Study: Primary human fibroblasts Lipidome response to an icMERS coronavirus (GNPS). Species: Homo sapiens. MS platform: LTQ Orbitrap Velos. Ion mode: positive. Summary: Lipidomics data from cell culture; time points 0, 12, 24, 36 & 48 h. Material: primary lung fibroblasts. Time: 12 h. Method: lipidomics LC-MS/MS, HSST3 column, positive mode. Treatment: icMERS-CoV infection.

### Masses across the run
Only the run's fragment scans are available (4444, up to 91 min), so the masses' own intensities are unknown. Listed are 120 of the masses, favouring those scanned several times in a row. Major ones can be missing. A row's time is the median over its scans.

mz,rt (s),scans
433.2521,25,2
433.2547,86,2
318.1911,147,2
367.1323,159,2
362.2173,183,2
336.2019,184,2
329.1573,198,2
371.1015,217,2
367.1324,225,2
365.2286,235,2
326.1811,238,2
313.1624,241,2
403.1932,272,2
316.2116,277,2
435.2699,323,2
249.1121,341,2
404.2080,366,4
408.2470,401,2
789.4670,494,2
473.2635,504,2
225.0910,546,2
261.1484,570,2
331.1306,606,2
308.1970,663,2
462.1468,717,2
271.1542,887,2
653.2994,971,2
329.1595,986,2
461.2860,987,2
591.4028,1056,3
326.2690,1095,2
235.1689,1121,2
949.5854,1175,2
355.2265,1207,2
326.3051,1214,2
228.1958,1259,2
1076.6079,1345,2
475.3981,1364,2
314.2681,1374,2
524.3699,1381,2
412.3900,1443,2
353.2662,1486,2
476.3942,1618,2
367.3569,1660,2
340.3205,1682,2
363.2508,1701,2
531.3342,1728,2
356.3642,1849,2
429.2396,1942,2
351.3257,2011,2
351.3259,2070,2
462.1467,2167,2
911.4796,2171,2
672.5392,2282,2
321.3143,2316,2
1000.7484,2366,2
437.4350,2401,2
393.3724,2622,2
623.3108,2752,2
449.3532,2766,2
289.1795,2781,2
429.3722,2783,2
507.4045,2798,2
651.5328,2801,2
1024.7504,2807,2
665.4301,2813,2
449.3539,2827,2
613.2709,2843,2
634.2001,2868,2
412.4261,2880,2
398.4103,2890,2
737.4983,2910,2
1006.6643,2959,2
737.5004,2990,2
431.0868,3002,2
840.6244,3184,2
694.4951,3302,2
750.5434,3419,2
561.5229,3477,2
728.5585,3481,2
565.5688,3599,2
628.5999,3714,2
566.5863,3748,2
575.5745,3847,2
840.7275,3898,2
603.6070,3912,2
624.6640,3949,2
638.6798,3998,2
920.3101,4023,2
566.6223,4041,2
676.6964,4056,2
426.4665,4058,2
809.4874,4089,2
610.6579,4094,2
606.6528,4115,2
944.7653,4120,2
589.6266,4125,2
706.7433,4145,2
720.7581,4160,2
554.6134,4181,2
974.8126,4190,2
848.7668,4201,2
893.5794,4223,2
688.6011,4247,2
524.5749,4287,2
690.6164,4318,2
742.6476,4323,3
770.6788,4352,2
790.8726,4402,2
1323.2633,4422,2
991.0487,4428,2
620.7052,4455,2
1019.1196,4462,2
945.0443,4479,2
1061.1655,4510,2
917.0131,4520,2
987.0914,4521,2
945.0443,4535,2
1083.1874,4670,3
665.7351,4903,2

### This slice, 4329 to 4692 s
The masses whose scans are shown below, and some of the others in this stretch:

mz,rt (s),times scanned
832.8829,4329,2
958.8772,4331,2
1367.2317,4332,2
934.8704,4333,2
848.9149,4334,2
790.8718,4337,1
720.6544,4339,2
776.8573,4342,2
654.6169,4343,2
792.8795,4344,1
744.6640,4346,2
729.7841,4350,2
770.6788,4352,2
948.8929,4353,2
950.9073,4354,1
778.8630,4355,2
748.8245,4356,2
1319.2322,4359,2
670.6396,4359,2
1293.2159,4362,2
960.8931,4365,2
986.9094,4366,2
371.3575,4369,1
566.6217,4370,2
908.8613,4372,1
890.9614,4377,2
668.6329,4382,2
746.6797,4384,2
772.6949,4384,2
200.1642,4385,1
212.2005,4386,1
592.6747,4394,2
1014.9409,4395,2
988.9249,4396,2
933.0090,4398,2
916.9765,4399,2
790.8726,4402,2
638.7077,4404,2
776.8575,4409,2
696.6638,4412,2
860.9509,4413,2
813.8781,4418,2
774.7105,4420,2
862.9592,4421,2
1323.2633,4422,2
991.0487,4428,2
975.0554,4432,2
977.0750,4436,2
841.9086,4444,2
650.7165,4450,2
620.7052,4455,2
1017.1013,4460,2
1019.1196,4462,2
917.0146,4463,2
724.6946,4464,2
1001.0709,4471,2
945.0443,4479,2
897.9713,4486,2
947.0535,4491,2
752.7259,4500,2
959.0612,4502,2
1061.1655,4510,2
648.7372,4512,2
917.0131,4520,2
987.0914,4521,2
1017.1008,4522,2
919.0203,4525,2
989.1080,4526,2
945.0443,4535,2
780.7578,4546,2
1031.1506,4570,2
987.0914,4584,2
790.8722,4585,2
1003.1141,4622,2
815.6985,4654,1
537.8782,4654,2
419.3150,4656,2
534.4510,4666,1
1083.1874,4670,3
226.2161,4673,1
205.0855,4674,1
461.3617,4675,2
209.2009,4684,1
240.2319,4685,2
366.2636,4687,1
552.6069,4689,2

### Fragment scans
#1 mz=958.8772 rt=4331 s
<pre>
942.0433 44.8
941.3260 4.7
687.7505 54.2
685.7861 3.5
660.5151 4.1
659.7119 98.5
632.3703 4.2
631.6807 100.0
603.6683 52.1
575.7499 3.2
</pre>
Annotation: Ion formula probably C61H116NO6+. A better scan would help confirm this.

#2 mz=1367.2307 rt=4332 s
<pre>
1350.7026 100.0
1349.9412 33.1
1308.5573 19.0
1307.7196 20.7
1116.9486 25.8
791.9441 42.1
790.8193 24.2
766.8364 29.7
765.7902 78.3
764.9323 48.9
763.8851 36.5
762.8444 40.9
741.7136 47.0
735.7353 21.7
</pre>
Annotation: Ion formula probably C94H160NO4+. This ion alone may not settle the call. Some main peaks are unassigned, so the spectrum may be mixed.

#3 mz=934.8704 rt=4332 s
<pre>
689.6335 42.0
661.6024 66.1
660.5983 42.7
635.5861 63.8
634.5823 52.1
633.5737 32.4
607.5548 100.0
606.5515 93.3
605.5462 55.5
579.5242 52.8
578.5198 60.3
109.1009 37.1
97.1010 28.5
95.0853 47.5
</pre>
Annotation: Ion formula probably C59H114NO6+. The selected precursor is its M+2 isotope peak. Estimated probability 0.76.

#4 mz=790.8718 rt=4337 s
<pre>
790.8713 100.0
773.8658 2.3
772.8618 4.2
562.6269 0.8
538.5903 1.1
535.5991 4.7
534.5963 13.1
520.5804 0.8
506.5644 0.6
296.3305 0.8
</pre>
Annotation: Tentatively N,N-dioctadecyloctadecan-1-amine oxide, CCCCCCCCCCCCCCCCCC[N+]([O-])(CCCCCCCCCCCCCCCCCC)CCCCCCCCCCCCCCCCCC or a related isomer (C54H111NO, [M+H]+). Estimated probability 0.60.
Annotated peaks: 296.3305: C20H42N+ | 506.5644: C35H72N+ | 520.5804: C36H74N+ | 534.5963: C37H76N+ | 538.5903: C36H76NO+ | 562.6269: C39H80N+ | 772.8618: C54H110N+ | 790.8713: C54H112NO+ (precursor)

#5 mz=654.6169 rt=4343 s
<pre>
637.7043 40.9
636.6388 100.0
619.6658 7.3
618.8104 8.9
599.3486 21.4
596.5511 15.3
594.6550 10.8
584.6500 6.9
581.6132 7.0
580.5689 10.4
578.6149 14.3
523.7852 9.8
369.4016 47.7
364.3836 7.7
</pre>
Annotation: Ion formula probably C44H80NO2+. A better scan would help confirm this.

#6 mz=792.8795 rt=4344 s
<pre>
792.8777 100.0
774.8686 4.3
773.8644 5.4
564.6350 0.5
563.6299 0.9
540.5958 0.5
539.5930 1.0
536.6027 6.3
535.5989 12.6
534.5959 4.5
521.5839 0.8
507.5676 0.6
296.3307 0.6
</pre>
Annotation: Ion formula probably C54H112NO+. The selected precursor is its M+2 isotope peak.

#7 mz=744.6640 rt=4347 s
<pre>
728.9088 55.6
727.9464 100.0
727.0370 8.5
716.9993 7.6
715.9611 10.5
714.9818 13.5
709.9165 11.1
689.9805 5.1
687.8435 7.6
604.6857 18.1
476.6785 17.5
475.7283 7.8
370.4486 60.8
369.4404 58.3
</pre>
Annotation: Ion formula probably C51H86NO2+.

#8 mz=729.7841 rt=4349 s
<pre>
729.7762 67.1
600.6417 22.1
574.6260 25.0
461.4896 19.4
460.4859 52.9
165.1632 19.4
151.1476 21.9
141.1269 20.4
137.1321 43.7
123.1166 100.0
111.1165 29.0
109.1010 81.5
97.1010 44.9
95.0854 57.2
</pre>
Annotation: Small ions: 165.1632 C12H21+, 151.1476 C11H19+, 137.1321 C10H17+, 123.1166 C9H15+, 111.1165 C8H15+, 109.1010 C8H13+, 97.1010 C7H13+, 95.0854 C7H11+. No formula scored well. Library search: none.

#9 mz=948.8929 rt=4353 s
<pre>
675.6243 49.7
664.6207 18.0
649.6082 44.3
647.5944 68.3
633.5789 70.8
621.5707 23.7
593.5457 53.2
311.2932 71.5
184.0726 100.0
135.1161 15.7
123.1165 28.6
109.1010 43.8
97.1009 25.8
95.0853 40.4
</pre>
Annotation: Precursor ion composition C60H118NO6+; no structure assigned.
Annotated peaks: 95.0853: C7H11+ | 97.1009: C7H13+ | 109.1010: C8H13+ | 123.1165: C9H15+ | 135.1161: C10H15+ | 311.2932: C20H39O2+ | 593.5457: C38H73O4+ | 633.5789: C41H77O4+ | 647.5944: C42H79O4+ | 649.6082: C42H81O4+ | 664.6207: C42H82NO4+ | 675.6243: C44H83O4+

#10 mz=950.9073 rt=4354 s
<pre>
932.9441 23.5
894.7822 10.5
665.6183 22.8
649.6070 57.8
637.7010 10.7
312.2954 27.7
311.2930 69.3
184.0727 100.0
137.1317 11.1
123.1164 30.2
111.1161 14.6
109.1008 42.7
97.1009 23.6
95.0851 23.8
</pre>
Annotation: Small ions: 137.1317 C10H17+, 123.1164 C9H15+, 111.1161 C8H15+, 109.1008 C8H13+, 97.1009 C7H13+, 95.0851 C7H11+. No formula scored well. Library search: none.

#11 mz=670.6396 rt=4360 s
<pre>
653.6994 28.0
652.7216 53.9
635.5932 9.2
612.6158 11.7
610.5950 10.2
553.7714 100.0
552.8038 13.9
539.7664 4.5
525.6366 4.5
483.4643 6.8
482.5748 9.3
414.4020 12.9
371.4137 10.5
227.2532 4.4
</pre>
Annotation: Reads as inorganic or metal-containing ion. A better scan would help confirm this. Estimated probability 0.78.

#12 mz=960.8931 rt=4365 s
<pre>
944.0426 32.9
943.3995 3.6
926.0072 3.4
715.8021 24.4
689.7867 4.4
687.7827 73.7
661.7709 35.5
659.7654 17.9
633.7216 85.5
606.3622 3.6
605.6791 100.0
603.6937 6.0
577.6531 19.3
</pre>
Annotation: Ion formula C61H118NO6+; adduct and structure open. A better scan would help confirm this. Estimated probability 0.96.
Annotated peaks: 633.7216: C45H93+ | 715.8021: C51H103+

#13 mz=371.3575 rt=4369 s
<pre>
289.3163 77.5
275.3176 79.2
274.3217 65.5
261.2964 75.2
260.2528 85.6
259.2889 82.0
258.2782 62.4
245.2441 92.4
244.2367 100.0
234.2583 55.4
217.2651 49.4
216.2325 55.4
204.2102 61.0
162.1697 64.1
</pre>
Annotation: Ion formula probably C27H45+. The selected precursor is its M+2 isotope peak.

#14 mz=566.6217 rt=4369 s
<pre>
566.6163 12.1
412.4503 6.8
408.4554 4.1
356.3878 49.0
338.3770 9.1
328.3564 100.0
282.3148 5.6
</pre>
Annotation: Ion formula C38H80NO+; adduct and structure open. Estimated probability 0.98.
Annotated peaks: 282.3148: C19H40N+ | 328.3564: C21H46NO+ | 338.3770: C23H48N+ | 356.3878: C23H50NO+ | 408.4554: C28H58N+ | 412.4503: C27H58NO+ | 566.6163: C38H80NO+ (precursor)
Ranked candidates for C38H79NO [M+H]+: N-ethyl-N-octadecyloctadecan-1-amine oxide, CCCCCCCCCCCCCCCCCC[N+]([O-])(CC)CCCCCCCCCCCCCCCCCC 0.07 | N-ethoxy-N-octadecyloctadecan-1-amine, CCCCCCCCCCCCCCCCCCN(CCCCCCCCCCCCCCCCCC)OCC 0.05 | something else 0.88

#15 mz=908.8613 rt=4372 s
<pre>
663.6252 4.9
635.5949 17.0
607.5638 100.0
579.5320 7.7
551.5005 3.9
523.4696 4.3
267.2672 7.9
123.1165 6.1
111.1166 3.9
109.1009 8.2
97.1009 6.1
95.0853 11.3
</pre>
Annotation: [M+NH4]+ of TG 54:0, C57H110O6 (rule-based lipid annotation).
Annotated peaks: 95.0853: C7H11+ | 97.1009: C7H13+ | 109.1009: C8H13+ | 123.1165: C9H15+ | 267.2672: C18H35O+ | 523.4696: C33H63O4+ | 579.5320: C37H71O4+ | 607.5638: C39H75O4+ | 635.5949: C41H79O4+ | 663.6252: C43H83O4+

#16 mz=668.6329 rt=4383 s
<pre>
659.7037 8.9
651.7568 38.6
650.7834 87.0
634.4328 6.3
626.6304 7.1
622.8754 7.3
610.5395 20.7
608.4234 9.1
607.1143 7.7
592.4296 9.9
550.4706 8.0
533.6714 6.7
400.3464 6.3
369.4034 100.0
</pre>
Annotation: Ion formula probably C45H82NO2+. A better scan would help confirm this.

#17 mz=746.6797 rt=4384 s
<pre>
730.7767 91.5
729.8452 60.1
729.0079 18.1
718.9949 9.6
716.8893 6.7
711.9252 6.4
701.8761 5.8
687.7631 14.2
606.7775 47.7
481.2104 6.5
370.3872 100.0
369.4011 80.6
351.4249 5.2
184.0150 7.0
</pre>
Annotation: Ion formula probably C51H88NO2+. A better scan would help confirm this.

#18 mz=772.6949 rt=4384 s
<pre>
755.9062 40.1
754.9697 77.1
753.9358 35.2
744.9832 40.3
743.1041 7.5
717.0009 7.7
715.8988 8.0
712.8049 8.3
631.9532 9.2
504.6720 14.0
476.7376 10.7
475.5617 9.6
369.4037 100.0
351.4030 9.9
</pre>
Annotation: Ion formula probably C53H90NO2+. A better scan would help confirm this.

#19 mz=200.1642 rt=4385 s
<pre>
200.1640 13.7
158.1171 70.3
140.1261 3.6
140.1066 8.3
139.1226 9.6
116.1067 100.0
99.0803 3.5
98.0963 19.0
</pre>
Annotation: Ion C11H22NO2+, likely [M+H]+ of C11H21NO2; structure open. Estimated probability 0.74.
Annotated peaks: 98.0963: C6H12N+ | 116.1067: C6H14NO+ | 140.1066: C8H14NO+ | 158.1171: C8H16NO2+ | 200.1640: C11H22NO2+ (precursor)

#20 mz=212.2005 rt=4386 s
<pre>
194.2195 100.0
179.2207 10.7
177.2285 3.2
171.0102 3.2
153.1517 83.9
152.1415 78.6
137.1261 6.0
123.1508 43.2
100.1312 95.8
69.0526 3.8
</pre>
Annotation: Ion formula probably C13H26NO+. Some main peaks are unassigned, so the spectrum may be mixed.

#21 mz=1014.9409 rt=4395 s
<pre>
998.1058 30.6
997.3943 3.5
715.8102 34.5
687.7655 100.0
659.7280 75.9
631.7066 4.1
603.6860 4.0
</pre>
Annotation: Ion formula probably C65H124NO6+. A better scan would help confirm this.

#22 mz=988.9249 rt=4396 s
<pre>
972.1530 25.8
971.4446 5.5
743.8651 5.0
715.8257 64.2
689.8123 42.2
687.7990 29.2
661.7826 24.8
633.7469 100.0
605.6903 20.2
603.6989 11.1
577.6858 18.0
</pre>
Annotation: Ion formula probably C63H122NO6+. A better scan would help confirm this.

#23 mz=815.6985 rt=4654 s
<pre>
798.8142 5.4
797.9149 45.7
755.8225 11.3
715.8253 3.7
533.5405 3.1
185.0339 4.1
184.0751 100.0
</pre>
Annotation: Probably SM 42:1;O2, C47H95N2O6P, as [M+H]+. Estimated probability 0.75.
Annotated peaks: 184.0751: C12H10NO+

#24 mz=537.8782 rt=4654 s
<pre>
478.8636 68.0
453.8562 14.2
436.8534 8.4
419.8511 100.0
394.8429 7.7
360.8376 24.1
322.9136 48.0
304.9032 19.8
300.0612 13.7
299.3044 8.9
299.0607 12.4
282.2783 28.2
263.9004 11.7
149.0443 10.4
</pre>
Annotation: Reads as inorganic or metal-containing ion. Estimated probability 0.80.

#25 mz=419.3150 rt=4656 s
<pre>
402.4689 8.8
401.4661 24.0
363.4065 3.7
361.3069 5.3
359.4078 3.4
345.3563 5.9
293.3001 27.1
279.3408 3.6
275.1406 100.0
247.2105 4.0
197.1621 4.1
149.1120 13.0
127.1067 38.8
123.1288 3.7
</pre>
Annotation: Ion formula probably C26H43O4+. A better scan would help confirm this. Some main peaks are unassigned, so the spectrum may be mixed.

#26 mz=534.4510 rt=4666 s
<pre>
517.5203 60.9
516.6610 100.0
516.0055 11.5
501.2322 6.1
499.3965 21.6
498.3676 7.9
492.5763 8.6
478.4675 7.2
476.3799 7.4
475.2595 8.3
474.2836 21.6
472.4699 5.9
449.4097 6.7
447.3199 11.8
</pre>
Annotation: Ion formula probably C33H60NO4+. A better scan would help confirm this.

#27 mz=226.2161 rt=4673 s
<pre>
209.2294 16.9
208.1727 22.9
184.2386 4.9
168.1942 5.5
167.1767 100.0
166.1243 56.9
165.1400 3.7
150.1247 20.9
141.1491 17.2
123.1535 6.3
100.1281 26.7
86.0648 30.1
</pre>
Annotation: Ion formula probably C14H28NO+. A better scan would help confirm this. Some main peaks are unassigned, so the spectrum may be mixed.

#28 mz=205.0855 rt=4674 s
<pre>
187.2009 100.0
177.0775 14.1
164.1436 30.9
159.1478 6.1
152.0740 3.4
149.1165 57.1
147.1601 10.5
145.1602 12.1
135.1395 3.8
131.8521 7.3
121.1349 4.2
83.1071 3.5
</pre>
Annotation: Ion formula probably C12H13O3+. A better scan would help confirm this. Some main peaks are unassigned, so the spectrum may be mixed.

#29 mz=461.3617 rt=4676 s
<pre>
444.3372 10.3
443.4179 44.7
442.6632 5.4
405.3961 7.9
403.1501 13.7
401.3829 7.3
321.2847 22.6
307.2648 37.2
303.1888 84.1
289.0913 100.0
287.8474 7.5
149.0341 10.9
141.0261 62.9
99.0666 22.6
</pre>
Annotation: Ion formula probably C29H49O4+. A better scan would help confirm this. Some main peaks are unassigned, so the spectrum may be mixed.

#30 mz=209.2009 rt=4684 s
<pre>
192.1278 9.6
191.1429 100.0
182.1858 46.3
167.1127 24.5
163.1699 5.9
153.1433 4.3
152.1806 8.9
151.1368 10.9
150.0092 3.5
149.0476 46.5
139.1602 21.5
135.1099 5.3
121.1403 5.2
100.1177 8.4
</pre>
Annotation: Ion formula C13H25N2+; adduct and structure open. A better scan would help confirm this. Some main peaks are unassigned, so the spectrum may be mixed.

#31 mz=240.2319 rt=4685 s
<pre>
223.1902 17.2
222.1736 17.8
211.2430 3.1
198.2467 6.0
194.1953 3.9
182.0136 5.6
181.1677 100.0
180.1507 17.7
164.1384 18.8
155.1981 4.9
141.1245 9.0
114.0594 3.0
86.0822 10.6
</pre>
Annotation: Ion formula probably C15H30NO+. A better scan would help confirm this. Some main peaks are unassigned, so the spectrum may be mixed.

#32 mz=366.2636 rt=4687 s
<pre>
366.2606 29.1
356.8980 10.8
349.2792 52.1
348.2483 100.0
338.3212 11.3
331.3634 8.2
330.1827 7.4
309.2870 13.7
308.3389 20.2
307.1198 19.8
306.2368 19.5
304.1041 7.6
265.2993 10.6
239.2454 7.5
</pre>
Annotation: Ion formula probably C21H36NO4+.

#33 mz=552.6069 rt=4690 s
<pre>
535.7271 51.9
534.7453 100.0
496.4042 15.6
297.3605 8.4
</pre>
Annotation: Ion formula probably C37H78NO+.

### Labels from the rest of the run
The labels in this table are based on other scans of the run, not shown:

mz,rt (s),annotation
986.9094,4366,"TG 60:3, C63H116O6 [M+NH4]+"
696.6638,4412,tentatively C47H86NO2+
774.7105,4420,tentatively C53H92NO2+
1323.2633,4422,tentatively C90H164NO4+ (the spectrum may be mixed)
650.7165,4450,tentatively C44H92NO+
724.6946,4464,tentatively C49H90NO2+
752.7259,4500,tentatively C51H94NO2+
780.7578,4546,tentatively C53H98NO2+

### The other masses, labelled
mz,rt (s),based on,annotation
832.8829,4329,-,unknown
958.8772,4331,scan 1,tentatively C61H116NO6+
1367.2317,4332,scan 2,tentatively C94H160NO4+ (the spectrum may be mixed)
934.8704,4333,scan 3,perhaps an isotope peak of C59H114NO6+
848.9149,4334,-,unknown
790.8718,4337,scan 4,"tentatively N,N-dioctadecyloctadecan-1-amine oxide or an isomer, C54H111NO [M+H]+, usually a lab contaminant"
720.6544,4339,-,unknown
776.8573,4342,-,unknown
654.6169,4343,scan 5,tentatively C44H80NO2+
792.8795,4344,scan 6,perhaps an isotope peak of C54H112NO+
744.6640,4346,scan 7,tentatively C51H86NO2+
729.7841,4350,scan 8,unknown
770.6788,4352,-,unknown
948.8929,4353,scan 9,C60H118NO6+
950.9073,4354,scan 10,unknown
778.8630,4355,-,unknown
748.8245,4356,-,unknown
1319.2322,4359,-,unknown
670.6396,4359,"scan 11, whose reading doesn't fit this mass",unknown
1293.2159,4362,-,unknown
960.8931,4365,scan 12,probably C61H118NO6+
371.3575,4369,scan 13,perhaps an isotope peak of C27H45+
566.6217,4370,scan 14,C38H80NO+
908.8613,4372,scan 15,"TG 54:0, C57H110O6 [M+NH4]+"
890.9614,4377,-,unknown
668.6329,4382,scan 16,tentatively C45H82NO2+
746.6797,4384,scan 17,tentatively C51H88NO2+
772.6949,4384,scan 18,tentatively C53H90NO2+
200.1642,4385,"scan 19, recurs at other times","probably C11H21NO2 [M+H]+ (perhaps background, or a peak's tail)"
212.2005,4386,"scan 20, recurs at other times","tentatively C13H26NO+ (the spectrum may be mixed) (perhaps background, or a peak's tail)"
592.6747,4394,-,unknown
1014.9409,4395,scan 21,tentatively C65H124NO6+
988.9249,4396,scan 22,tentatively C63H122NO6+
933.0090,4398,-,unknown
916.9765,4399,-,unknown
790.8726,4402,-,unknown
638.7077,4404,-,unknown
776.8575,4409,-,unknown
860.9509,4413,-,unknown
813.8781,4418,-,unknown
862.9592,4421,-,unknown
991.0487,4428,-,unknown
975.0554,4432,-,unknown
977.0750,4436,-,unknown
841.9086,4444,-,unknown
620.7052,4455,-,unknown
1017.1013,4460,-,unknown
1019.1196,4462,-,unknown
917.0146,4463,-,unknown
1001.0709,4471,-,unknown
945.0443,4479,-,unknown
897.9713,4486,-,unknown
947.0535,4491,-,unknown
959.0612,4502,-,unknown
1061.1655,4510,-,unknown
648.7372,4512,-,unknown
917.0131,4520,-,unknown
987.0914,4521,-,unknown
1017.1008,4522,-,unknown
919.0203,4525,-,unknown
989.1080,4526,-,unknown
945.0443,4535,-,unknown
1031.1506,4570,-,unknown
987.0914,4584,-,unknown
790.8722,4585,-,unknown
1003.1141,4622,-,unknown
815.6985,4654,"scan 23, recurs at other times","likely SM 42:1;O2, C47H95N2O6P [M+H]+ (perhaps background, or a peak's tail)"
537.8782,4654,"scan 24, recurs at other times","probably an inorganic or metal-containing ion (perhaps background, or a peak's tail)"
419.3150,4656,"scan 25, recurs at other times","tentatively C26H43O4+ (the spectrum may be mixed) (perhaps background, or a peak's tail)"
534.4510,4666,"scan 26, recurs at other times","tentatively C33H60NO4+ (perhaps background, or a peak's tail)"
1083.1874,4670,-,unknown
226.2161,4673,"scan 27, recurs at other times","tentatively C14H28NO+ (the spectrum may be mixed) (perhaps background, or a peak's tail)"
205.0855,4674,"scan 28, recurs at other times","tentatively C12H13O3+ (the spectrum may be mixed) (perhaps background, or a peak's tail)"
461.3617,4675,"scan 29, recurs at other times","tentatively C29H49O4+ (the spectrum may be mixed) (perhaps background, or a peak's tail)"
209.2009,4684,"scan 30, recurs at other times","probably C13H25N2+ (the spectrum may be mixed) (perhaps background, or a peak's tail)"
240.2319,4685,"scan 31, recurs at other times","tentatively C15H30NO+ (the spectrum may be mixed) (perhaps background, or a peak's tail)"
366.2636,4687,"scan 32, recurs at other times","tentatively C21H36NO4+ (perhaps background, or a peak's tail)"
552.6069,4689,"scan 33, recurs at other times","tentatively C37H78NO+ (perhaps background, or a peak's tail)"